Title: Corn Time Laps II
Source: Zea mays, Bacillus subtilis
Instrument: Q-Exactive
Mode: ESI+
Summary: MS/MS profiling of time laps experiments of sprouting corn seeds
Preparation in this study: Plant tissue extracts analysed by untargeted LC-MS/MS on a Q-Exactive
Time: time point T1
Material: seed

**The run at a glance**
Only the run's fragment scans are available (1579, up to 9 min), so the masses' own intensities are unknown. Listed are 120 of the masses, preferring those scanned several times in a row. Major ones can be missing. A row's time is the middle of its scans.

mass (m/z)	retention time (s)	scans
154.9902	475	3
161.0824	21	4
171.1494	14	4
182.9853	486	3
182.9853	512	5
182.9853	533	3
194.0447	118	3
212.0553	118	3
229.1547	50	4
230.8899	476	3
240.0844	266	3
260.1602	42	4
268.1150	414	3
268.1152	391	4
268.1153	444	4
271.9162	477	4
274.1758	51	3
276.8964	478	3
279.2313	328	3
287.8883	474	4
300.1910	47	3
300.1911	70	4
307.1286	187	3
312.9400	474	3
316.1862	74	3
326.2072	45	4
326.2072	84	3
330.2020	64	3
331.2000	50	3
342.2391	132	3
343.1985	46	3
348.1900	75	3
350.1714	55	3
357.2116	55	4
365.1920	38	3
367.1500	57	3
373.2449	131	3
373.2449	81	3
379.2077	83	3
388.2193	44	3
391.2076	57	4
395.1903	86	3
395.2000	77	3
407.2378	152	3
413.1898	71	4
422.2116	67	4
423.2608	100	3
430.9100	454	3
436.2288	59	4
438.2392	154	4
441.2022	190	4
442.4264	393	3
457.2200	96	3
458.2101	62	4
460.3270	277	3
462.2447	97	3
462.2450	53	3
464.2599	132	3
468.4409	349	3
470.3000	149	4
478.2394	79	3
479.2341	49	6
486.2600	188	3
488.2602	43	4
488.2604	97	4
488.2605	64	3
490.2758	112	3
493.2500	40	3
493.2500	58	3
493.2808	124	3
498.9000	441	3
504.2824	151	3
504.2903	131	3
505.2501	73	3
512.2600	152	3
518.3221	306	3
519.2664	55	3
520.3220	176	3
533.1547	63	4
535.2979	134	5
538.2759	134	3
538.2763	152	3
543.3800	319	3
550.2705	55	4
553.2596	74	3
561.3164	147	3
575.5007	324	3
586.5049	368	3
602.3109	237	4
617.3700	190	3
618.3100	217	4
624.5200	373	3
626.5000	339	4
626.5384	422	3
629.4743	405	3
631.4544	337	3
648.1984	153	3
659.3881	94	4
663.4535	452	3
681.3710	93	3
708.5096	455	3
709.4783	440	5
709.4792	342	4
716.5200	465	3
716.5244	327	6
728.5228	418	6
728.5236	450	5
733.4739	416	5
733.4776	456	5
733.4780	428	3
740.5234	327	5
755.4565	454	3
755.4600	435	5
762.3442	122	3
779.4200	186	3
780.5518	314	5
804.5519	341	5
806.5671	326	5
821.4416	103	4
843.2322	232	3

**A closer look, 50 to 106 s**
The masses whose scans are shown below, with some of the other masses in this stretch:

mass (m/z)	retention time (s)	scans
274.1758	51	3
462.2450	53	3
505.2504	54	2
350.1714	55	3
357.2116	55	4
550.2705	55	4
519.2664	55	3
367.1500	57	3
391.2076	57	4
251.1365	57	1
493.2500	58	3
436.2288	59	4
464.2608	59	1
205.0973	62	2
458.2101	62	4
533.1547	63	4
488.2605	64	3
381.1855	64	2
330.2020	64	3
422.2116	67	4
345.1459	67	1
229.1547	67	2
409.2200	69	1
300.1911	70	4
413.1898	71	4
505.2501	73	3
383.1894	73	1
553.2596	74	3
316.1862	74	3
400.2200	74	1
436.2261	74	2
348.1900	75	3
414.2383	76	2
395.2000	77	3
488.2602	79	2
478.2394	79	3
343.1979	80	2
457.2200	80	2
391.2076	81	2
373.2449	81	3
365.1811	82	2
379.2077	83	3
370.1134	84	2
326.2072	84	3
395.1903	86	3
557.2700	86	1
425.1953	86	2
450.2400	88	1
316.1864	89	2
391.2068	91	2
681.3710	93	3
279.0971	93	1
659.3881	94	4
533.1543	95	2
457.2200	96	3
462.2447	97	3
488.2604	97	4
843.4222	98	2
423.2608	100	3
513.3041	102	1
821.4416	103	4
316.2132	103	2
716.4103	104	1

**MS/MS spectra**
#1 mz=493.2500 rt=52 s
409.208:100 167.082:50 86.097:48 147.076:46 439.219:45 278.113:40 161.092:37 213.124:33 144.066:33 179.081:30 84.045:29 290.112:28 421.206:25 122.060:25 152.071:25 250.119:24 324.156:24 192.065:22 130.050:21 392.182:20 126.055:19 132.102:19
Likely formula C20H36N4O10 ([M+H]+, ion C20H37N4O10+). Estimated probability 0.80. Likely class: Carboxylic acids and derivatives. This scan alone may not settle the call.
Peaks: 84.045: C4H6NO+; 86.097: C5H12N+; 122.060: C7H8NO+; 126.055: C6H8NO2+; 130.050: C5H8NO3+; 132.102: C6H14NO2+; 144.066: C6H10NO3+; 147.076: C5H11N2O3+; 152.071: C8H10NO2+; 161.092: C6H13N2O3+; 167.082: C8H11N2O2+; 179.081: C9H11N2O2+; 192.065: C10H10NO3+; 213.124: C10H17N2O3+; 250.119: C12H16N3O3+; 324.156: C17H24O6+•; 392.182: C19H26N3O6+; 439.219: C20H31N4O7+

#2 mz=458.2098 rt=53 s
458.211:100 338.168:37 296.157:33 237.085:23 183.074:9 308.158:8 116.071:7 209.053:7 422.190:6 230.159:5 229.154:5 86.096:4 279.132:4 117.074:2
Ion formula probably C18H33N3NaO9+. Estimated probability 0.63.
Peaks: 86.096: C5H12N+; 116.071: C5H10NO2+; 183.074: C6H12N2NaO3+; 209.053: C7H10N2NaO4+; 229.154: C11H21N2O3+; 237.085: C9H14N2NaO4+; 279.132: C12H20N2NaO4+; 296.157: C12H23N3NaO4+; 308.158: C13H23N3NaO4+; 338.168: C14H25N3NaO5+; 458.211: precursor

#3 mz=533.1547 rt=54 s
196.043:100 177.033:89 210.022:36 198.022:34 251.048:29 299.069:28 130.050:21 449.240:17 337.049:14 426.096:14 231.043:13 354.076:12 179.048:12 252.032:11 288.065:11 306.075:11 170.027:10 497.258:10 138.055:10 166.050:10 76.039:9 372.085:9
Likely formula C20H28N4O11S ([M+H]+, ion C20H29N4O11S+). Estimated probability 0.80. Likely class: Carboxylic acids and derivatives.
Peaks: 76.039: C2H6NO2+; 130.050: C5H8NO3+; 138.055: C7H8NO2+; 166.050: C8H8NO3+; 170.027: C7H8NO2S+; 196.043: C9H10NO2S+; 198.022: C8H8NO3S+; 210.022: C9H8NO3S+; 252.032: C11H10NO4S+; 299.069: C12H15N2O5S+; 337.049: C14H13N2O6S+; 354.076: C14H16N3O6S+; 372.085: C14H18N3O7S+; 426.096: C17H20N3O8S+

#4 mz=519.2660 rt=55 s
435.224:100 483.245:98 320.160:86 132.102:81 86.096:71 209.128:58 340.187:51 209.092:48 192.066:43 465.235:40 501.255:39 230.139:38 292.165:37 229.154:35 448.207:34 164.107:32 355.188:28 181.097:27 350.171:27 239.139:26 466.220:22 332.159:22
Likely formula C22H38N4O10 ([M+H]+, ion C22H39N4O10+). Estimated probability 0.75.
Peaks: 86.096: C5H12N+; 132.102: C6H14NO2+; 164.107: C10H14NO+; 181.097: C9H13N2O2+; 192.066: C10H10NO3+; 209.092: C10H13N2O3+; 209.128: C11H17N2O2+; 229.154: C11H21N2O3+; 230.139: C11H20NO4+; 239.139: C12H19N2O3+; 292.165: C15H22N3O3+; 332.159: C14H24N2O7+•; 340.187: C16H26N3O5+; 350.171: C19H26O6+•; 355.188: C17H27N2O6+; 448.207: C22H30N3O7+; 465.235: C22H33N4O7+; 466.220: C22H32N3O8+; 483.245: C22H35N4O8+; 501.255: C22H37N4O9+

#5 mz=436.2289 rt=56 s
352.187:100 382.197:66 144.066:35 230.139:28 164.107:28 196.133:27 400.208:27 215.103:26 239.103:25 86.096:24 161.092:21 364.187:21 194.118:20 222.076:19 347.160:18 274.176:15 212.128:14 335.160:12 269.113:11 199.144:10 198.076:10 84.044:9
Likely formula C18H33N3O9 ([M+H]+, ion C18H34N3O9+). Estimated probability 0.78.
Peaks: 84.044: C4H6NO+; 86.096: C5H12N+; 144.066: C6H10NO3+; 161.092: C6H13N2O3+; 164.107: C10H14NO+; 194.118: C11H16NO2+; 196.133: C11H18NO2+; 198.076: C9H12NO4+; 199.144: C10H19N2O2+; 212.128: C11H18NO3+; 215.103: C9H15N2O4+; 222.076: C11H12NO4+; 230.139: C11H20NO4+; 239.103: C11H15N2O4+; 274.176: C12H24N3O4+; 335.160: C17H23N2O5+; 347.160: C18H23N2O5+; 352.187: C17H26N3O5+; 364.187: C18H26N3O5+; 382.197: C18H28N3O6+; 400.208: C18H30N3O7+

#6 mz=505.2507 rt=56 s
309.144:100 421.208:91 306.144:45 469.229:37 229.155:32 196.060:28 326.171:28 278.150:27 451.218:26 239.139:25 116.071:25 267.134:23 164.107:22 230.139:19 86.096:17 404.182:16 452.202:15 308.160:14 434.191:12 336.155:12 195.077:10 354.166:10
Ion formula probably C21H37N4O10+. Estimated probability 0.64.
Peaks: 86.096: C5H12N+; 116.071: C5H10NO2+; 164.107: C10H14NO+; 195.077: C9H11N2O3+; 196.060: C9H10NO4+; 229.155: C11H21N2O3+; 230.139: C11H20NO4+; 239.139: C12H19N2O3+; 267.134: C13H19N2O4+; 278.150: C14H20N3O3+; 308.160: C15H22N3O4+; 309.144: C15H21N2O5+; 326.171: C15H24N3O5+; 336.155: C18H24O6+•; 354.166: C16H24N3O6+; 404.182: C20H26N3O6+; 434.191: C21H28N3O7+; 451.218: C21H31N4O7+; 452.202: C21H30N3O8+; 469.229: C21H33N4O8+

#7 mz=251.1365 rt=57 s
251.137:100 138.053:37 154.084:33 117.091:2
Likely formula C11H20N2O3 ([M+Na]+, ion C11H20N2NaO3+). Estimated probability 0.96. Likely class: Carboxylic acids and derivatives.
Structure candidates for C11H20N2O3 [M+Na]+, most likely first: Leucylproline, CC(C)CC(N)C(=O)N1CCCC1C(=O)O: 0.14; H-Ile-Pro-OH, CCC(C)C(N)C(=O)N1CCCC1C(=O)O: 0.08; Pro-ile, CCC(C)C(NC(=O)C1CCCN1)C(=O)O: 0.06; none of these: 0.72
Peaks: 117.091: C6H13O2+; 138.053: C5H9NNaO2+; 154.084: C6H13NNaO2+; 251.137: precursor

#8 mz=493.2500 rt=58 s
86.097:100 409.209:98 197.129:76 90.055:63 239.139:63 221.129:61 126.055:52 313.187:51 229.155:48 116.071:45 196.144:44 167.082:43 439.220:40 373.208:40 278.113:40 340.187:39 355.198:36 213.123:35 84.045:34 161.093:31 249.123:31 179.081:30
Likely formula C20H36N4O10 ([M+H]+, ion C20H37N4O10+). Estimated probability 0.76.
Peaks: 84.045: C4H6NO+; 86.097: C5H12N+; 90.055: C3H8NO2+; 116.071: C5H10NO2+; 126.055: C6H8NO2+; 161.093: C6H13N2O3+; 167.082: C8H11N2O2+; 179.081: C9H11N2O2+; 196.144: C10H18N3O+; 197.129: C10H17N2O2+; 213.123: C10H17N2O3+; 221.129: C12H17N2O2+; 229.155: C11H21N2O3+; 239.139: C12H19N2O3+; 249.123: C13H17N2O3+; 313.187: C14H25N4O4+; 340.187: C16H26N3O5+; 409.209: C19H29N4O6+; 439.220: C20H31N4O7+

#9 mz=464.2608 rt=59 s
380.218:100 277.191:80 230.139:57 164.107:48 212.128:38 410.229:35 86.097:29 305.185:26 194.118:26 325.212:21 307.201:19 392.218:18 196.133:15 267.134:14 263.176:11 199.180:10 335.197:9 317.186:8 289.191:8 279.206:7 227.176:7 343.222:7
Likely formula C20H37N3O9 ([M+H]+, ion C20H38N3O9+). Estimated probability 0.98. Likely class: Carboxylic acids and derivatives.
Structure candidates for C20H37N3O9 [M+H]+, most likely first: CC(C)CC(NCC(=O)C(O)C(O)C(O)CO)C(=O)NC(CC(C)C)C(=O)NCC(=O)O (in silico): 0.11; none of these: 0.89
Peaks: 86.097: C5H12N+; 164.107: C10H14NO+; 194.118: C11H16NO2+; 196.133: C11H18NO2+; 199.180: C11H23N2O+; 212.128: C11H18NO3+; 227.176: C12H23N2O2+; 230.139: C11H20NO4+; 279.206: C16H27N2O2+; 289.191: C17H25N2O2+; 305.185: C17H25N2O3+; 307.201: C17H27N2O3+; 317.186: C18H25N2O3+; 325.212: C17H29N2O4+; 335.197: C18H27N2O4+; 343.222: C17H31N2O5+; 380.218: C19H30N3O5+; 392.218: C20H30N3O5+; 410.229: C20H32N3O6+

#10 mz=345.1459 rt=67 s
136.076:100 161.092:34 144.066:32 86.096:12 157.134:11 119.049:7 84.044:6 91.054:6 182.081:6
[M+H]+ of C18H20N2O5. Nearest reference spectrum Tyr-Tyr, NC(Cc1ccc(O)cc1)C(O)=NC(Cc1ccc(O)cc1)C(=O)O; the fit is partial, so an isomer is as likely.
Peaks: 91.054: C7H7+; 119.049: C8H7O+; 136.076: C8H10NO+; 182.081: C9H12NO3+

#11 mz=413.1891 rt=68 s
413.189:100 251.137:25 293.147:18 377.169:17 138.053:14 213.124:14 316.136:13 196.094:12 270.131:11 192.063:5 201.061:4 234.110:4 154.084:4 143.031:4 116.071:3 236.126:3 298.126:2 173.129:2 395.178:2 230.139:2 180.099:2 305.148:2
Likely formula C17H30N2O8 ([M+Na]+, ion C17H30N2NaO8+). Estimated probability 0.98. Likely class: Carboxylic acids and derivatives.
Peaks: 116.071: C5H10NO2+; 138.053: C5H9NNaO2+; 143.031: C4H8NaO4+; 154.084: C6H13NNaO2+; 173.129: C8H17N2O2+; 180.099: C8H15NNaO2+; 192.063: C8H11NNaO3+; 196.094: C8H15NNaO3+; 201.061: C5H13O8+; 213.124: C10H17N2O3+; 230.139: C11H20NO4+; 234.110: C11H17NNaO3+; 236.126: C11H19NNaO3+; 251.137: C11H20N2NaO3+; 270.131: C11H21NNaO5+; 293.147: C13H22N2NaO4+; 298.126: C12H21NNaO6+; 305.148: C14H22N2NaO4+; 316.136: C12H23NNaO7+; 395.178: C17H28N2NaO7+; 413.189: precursor

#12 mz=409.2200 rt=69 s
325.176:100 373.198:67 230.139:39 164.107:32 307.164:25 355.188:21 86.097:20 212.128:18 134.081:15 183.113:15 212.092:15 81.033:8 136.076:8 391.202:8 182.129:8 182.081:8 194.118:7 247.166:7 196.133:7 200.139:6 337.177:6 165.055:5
Losses from the precursor: 2 H2O to 373.198, 3 H2O to 355.188. Fragments with one fitting formula: 136.076 C8H10NO+, 134.081 C5H12NO3+, 86.097 C5H12N+. Possible markers: 86.097 (leucine or isoleucine immonium).

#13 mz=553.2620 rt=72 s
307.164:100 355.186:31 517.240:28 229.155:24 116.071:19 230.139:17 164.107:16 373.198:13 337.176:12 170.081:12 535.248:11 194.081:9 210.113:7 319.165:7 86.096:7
Ion formula probably C23H41N2O13+. Estimated probability 0.52.
Peaks: 86.096: C5H12N+; 116.071: C5H10NO2+; 164.107: C10H14NO+; 170.081: C8H12NO3+; 194.081: C10H12NO3+; 210.113: C11H16NO3+; 229.155: C11H21N2O3+; 230.139: C11H20NO4+; 355.186: C17H27N2O6+; 373.198: C17H29N2O7+; 517.240: C23H37N2O11+; 535.248: C23H39N2O12+

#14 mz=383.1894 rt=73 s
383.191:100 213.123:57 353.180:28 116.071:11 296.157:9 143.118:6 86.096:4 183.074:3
Likely formula C15H28N4O6 ([M+Na]+, ion C15H28N4NaO6+). This ion alone may not settle the call. Estimated probability 0.85.
Peaks: 86.096: C5H12N+; 116.071: C5H10NO2+; 143.118: C7H15N2O+; 183.074: C6H12N2NaO3+; 213.123: C10H17N2O3+; 296.157: C12H23N3NaO4+; 353.180: C14H26N4NaO5+; 383.191: precursor

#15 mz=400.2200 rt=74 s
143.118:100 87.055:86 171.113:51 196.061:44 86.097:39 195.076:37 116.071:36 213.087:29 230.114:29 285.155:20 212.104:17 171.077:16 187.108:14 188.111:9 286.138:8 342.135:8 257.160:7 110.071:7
Likely formula C17H29N5O6 ([M+H]+, ion C17H30N5O6+). Estimated probability 0.97.
Structure candidates for C17H29N5O6 [M+H]+, most likely first: CC(C)CC(NC(=O)CN)C(=O)NC(CC(N)=O)C(=O)N1CCCC1C(=O)O (in silico): 0.13; CCC(C)C(NC(=O)CN)C(=O)NC(CC(N)=O)C(=O)N1CCCC1C(=O)O (in silico): 0.03; none of these: 0.84
Peaks: 86.097: C5H12N+; 87.055: C3H7N2O+; 110.071: C5H8N3+; 116.071: C5H10NO2+; 143.118: C7H15N2O+; 171.077: C7H11N2O3+; 171.113: C8H15N2O2+; 187.108: C8H15N2O3+; 195.076: C9H11N2O3+; 196.061: C9H10NO4+; 212.104: C9H14N3O3+; 213.087: C9H13N2O4+; 230.114: C9H16N3O4+; 257.160: C11H21N4O3+; 285.155: C12H21N4O4+; 286.138: C12H20N3O5+

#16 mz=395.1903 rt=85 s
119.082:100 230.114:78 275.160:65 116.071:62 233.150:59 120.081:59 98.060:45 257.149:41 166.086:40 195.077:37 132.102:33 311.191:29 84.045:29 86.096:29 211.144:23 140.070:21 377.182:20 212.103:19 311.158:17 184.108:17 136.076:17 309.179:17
Likely Thr-Gln-Phe, CC(O)C(N)C(=O)NC(CCC(N)=O)C(=O)NC(Cc1ccccc1)C(=O)O or a close isomer (C18H26N4O6, [M+H]+). Estimated probability 0.72.
Peaks: 84.045: C4H6NO+; 86.096: C5H12N+; 98.060: C5H8NO+; 116.071: C5H10NO2+; 119.082: C4H11N2O2+; 120.081: C8H10N+; 132.102: C6H14NO2+; 136.076: C8H10NO+; 140.070: C7H10NO2+; 166.086: C9H12NO2+; 184.108: C8H14N3O2+; 195.077: C9H11N2O3+; 211.144: C11H19N2O2+; 212.103: C9H14N3O3+; 230.114: C9H16N3O4+; 233.150: C10H21N2O4+; 257.149: C12H21N2O4+; 275.160: C12H23N2O5+; 309.179: C16H25N2O4+; 377.182: C18H25N4O5+

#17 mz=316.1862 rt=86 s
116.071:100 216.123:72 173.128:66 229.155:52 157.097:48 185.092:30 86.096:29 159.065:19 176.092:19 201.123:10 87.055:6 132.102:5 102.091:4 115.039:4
Likely formula C14H25N3O5 ([M+H]+, ion C14H26N3O5+). Estimated probability 1.00.
Structure candidates for C14H25N3O5 [M+H]+, most likely first: Ser-Leu-Pro, CC(C)CC(NC(=O)C(N)CO)C(=O)N1CCCC1C(=O)O: 0.25; Ser-Ile-Pro, CCC(C)C(NC(=O)C(N)CO)C(=O)N1CCCC1C(=O)O: 0.13; none of these: 0.62
Peaks: 86.096: C5H12N+; 87.055: C3H7N2O+; 102.091: C5H12NO+; 115.039: C5H7O3+; 116.071: C5H10NO2+; 132.102: C6H14NO2+; 157.097: C7H13N2O2+; 159.065: C7H11O4+; 173.128: C8H17N2O2+; 176.092: C7H14NO4+; 185.092: C8H13N2O3+; 201.123: C9H17N2O3+; 216.123: C10H18NO4+; 229.155: C11H21N2O3+

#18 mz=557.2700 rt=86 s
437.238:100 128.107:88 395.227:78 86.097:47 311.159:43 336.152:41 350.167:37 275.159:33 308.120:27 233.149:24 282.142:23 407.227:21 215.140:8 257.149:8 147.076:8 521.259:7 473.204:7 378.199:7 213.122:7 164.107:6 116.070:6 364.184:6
Fragments with one fitting formula: 147.076 C5H11N2O3+, 116.070 C5H10NO2+, 86.097 C5H12N+. Possible markers: 86.097 (leucine or isoleucine immonium). Formula candidates: C26H41N2O11+ 0.18.

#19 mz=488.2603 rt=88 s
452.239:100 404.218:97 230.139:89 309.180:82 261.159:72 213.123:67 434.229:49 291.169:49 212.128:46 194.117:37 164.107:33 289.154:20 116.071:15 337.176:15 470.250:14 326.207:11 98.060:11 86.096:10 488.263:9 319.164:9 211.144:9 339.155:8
Likely formula C22H37N3O9 ([M+H]+, ion C22H38N3O9+). Estimated probability 0.85.
Structure candidates for C22H37N3O9 [M+H]+, most likely first: CC(C)CC(NCC(=O)C(O)C(O)C(O)CO)C(=O)N1CCCC1C(=O)N1CCCC1C(=O)O (in silico): 0.09; CCC(C)C(NCC(=O)C(O)C(O)C(O)CO)C(=O)N1CCCC1C(=O)N1CCCC1C(=O)O (in silico): 0.05; none of these: 0.86
Peaks: 86.096: C5H12N+; 98.060: C5H8NO+; 116.071: C5H10NO2+; 164.107: C10H14NO+; 194.117: C11H16NO2+; 211.144: C11H19N2O2+; 212.128: C11H18NO3+; 213.123: C10H17N2O3+; 230.139: C11H20NO4+; 261.159: C15H21N2O2+; 291.169: C16H23N2O3+; 309.180: C16H25N2O4+; 326.207: C16H28N3O4+; 337.176: C17H25N2O5+; 339.155: C16H23N2O6+; 404.218: C21H30N3O5+; 434.229: C22H32N3O6+; 452.239: C22H34N3O7+; 470.250: C22H36N3O8+; 488.263: precursor

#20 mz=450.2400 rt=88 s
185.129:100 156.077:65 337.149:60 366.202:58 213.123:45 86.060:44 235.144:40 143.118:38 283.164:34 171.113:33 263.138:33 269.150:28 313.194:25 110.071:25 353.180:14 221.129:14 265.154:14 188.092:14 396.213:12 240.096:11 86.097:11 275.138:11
Fragments with one fitting formula: 143.118 C7H15N2O+, 110.071 C5H8N3+, 86.097 C5H12N+, 86.060 C4H8NO+. Possible markers: 110.071 (histidine immonium).

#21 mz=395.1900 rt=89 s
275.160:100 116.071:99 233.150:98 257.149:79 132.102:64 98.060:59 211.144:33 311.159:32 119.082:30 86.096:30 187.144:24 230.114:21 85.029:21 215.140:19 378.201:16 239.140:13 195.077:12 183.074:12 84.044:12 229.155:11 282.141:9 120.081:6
Ion formula probably C18H27N4O6+. This scan alone may not settle the call. Estimated probability 0.60.
Structure candidates for C18H26N4O6 [M+H]+, most likely first: Thr-Gln-Phe, CC(O)C(N)C(=O)NC(CCC(N)=O)C(=O)NC(Cc1ccccc1)C(=O)O: 0.38; none of these: 0.62
Peaks: 84.044: C4H6NO+; 85.029: C4H5O2+; 86.096: C5H12N+; 98.060: C5H8NO+; 116.071: C5H10NO2+; 119.082: C4H11N2O2+; 120.081: C8H10N+; 132.102: C6H14NO2+; 187.144: C9H19N2O2+; 195.077: C9H11N2O3+; 211.144: C11H19N2O2+; 215.140: C10H19N2O3+; 229.155: C11H21N2O3+; 230.114: C9H16N3O4+; 233.150: C10H21N2O4+; 239.140: C12H19N2O3+; 257.149: C12H21N2O4+; 275.160: C12H23N2O5+; 311.159: C15H23N2O5+

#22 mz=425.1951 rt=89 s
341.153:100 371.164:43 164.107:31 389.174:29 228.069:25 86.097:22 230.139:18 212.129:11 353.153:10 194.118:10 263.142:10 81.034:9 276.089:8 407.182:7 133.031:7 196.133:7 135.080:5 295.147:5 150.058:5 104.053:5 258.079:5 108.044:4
Ion formula probably C17H33N2O8S+. Estimated probability 0.57.
Peaks: 81.034: C5H5O+; 86.097: C5H12N+; 104.053: C4H10NS+; 108.044: C6H6NO+; 133.031: C5H9O2S+; 135.080: C9H11O+; 150.058: C5H12NO2S+; 164.107: C10H14NO+; 194.118: C11H16NO2+; 196.133: C11H18NO2+; 212.129: C11H18NO3+; 228.069: C10H14NO3S+; 230.139: C11H20NO4+; 263.142: C11H23N2O3S+; 276.089: C11H18NO5S+; 295.147: C15H23N2O2S+; 341.153: C16H25N2O4S+; 353.153: C17H25N2O4S+; 371.164: C17H27N2O5S+; 389.174: C17H29N2O6S+

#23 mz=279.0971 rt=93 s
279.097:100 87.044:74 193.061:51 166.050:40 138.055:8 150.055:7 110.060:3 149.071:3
Best formula C13H14N2O5 as [M+H]+; not identified further.
Peaks: 87.044: C4H7O2+; 110.060: C6H8NO+; 138.055: C7H8NO2+; 149.071: C8H9N2O+; 150.055: C8H8NO2+; 166.050: C8H8NO3+; 193.061: C9H9N2O3+; 279.097: precursor

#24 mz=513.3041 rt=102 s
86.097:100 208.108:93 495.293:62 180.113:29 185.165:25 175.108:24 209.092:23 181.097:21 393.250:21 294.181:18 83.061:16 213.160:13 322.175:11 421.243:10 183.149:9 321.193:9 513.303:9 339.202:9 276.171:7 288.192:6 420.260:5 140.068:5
Likely formula C23H40N6O7 ([M+H]+, ion C23H41N6O7+). Estimated probability 0.99. Likely class: Polypeptides.
Structure candidates for C23H40N6O7 [M+H]+, most likely first: CC(C)CC(NC(=O)C1CCCN1C(=O)C(N)CCC(N)=O)C(=O)NC(C(=O)NCC(=O)O)C(C)C (in silico): 0.10; none of these: 0.90
Peaks: 83.061: C4H7N2+; 86.097: C5H12N+; 175.108: C7H15N2O3+; 180.113: C9H14N3O+; 181.097: C9H13N2O2+; 183.149: C10H19N2O+; 185.165: C10H21N2O+; 208.108: C10H14N3O2+; 209.092: C10H13N2O3+; 213.160: C11H21N2O2+; 276.171: C15H22N3O2+; 288.192: C13H26N3O4+; 294.181: C15H24N3O3+; 321.193: C16H25N4O3+; 322.175: C16H24N3O4+; 339.202: C16H27N4O4+; 393.250: C20H33N4O4+; 420.260: C21H34N5O4+; 421.243: C21H33N4O5+; 495.293: C23H39N6O6+; 513.303: precursor

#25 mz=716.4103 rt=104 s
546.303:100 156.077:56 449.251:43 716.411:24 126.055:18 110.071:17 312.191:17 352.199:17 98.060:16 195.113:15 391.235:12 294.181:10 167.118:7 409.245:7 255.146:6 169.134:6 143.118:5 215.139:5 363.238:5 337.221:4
Fragments with one fitting formula: 169.134 C9H17N2O+, 167.118 C9H15N2O+, 110.071 C5H8N3+, 98.060 C5H8NO+. Possible markers: 110.071 (histidine immonium).

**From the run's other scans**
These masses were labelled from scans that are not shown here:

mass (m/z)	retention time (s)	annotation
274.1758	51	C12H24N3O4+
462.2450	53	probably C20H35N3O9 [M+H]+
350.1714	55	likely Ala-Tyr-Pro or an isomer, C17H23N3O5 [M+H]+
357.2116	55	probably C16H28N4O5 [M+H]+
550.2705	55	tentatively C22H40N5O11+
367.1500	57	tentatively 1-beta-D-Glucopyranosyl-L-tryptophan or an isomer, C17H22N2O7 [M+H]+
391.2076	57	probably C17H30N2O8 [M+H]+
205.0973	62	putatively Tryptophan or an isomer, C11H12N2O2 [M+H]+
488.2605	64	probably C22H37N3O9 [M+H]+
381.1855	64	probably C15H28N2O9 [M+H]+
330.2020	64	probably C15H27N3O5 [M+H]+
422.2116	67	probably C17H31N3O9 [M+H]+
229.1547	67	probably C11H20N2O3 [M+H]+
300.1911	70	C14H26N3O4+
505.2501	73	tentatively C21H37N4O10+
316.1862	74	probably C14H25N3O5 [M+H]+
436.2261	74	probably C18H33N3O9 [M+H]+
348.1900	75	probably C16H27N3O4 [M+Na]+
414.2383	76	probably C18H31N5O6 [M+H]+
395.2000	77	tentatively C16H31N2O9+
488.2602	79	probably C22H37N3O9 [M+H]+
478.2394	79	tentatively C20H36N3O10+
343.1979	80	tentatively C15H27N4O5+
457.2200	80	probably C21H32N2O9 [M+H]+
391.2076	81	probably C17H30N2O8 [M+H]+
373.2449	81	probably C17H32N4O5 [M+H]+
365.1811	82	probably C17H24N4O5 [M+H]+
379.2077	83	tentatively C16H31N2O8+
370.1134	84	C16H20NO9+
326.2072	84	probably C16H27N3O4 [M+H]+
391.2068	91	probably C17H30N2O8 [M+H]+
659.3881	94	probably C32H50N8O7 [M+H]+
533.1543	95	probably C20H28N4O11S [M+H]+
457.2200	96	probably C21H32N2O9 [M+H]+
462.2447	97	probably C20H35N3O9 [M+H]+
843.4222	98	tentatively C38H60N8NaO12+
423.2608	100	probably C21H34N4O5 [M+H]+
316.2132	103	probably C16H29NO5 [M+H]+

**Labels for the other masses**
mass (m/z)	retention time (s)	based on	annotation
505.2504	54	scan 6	tentatively C21H37N4O10+
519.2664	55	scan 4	probably C22H38N4O10 [M+H]+
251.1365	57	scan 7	probably C11H20N2O3 [M+Na]+
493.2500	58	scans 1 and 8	probably C20H36N4O10 [M+H]+
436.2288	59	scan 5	probably C18H33N3O9 [M+H]+
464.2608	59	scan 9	probably C20H37N3O9 [M+H]+
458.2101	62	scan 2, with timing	probably [M+Na]+ of the molecule that gives 436.2288 (C18H33N3O9)
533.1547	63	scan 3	probably C20H28N4O11S [M+H]+
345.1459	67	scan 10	tentatively Tyr-Tyr or an isomer, C18H20N2O5 [M+H]+
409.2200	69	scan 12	unlabelled
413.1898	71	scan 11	probably C17H30N2O8 [M+Na]+
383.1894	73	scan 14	probably C15H28N4O6 [M+Na]+
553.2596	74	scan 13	tentatively C23H41N2O13+
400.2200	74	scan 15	probably C17H29N5O6 [M+H]+
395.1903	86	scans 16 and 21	likely Thr-Gln-Phe or an isomer, C18H26N4O6 [M+H]+
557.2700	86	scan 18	unlabelled
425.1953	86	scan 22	tentatively C17H33N2O8S+
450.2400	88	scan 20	unlabelled
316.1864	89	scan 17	probably C14H25N3O5 [M+H]+
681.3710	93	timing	probably [M+Na]+ of the molecule that gives 659.3881 (C32H50N8O7)
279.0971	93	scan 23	probably C13H14N2O5 [M+H]+
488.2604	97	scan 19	probably C22H37N3O9 [M+H]+
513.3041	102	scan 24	probably C23H40N6O7 [M+H]+
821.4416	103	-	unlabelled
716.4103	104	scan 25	unlabelled

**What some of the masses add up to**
- At 59 s, 2 masses probably come from one molecule, C18H33N3O9: 436.2288 [M+H]+ and 458.2101 [M+Na]+.
- At 94 s, 2 masses probably come from one molecule, C32H50N8O7: 659.3881 [M+H]+ and 681.3710 [M+Na]+.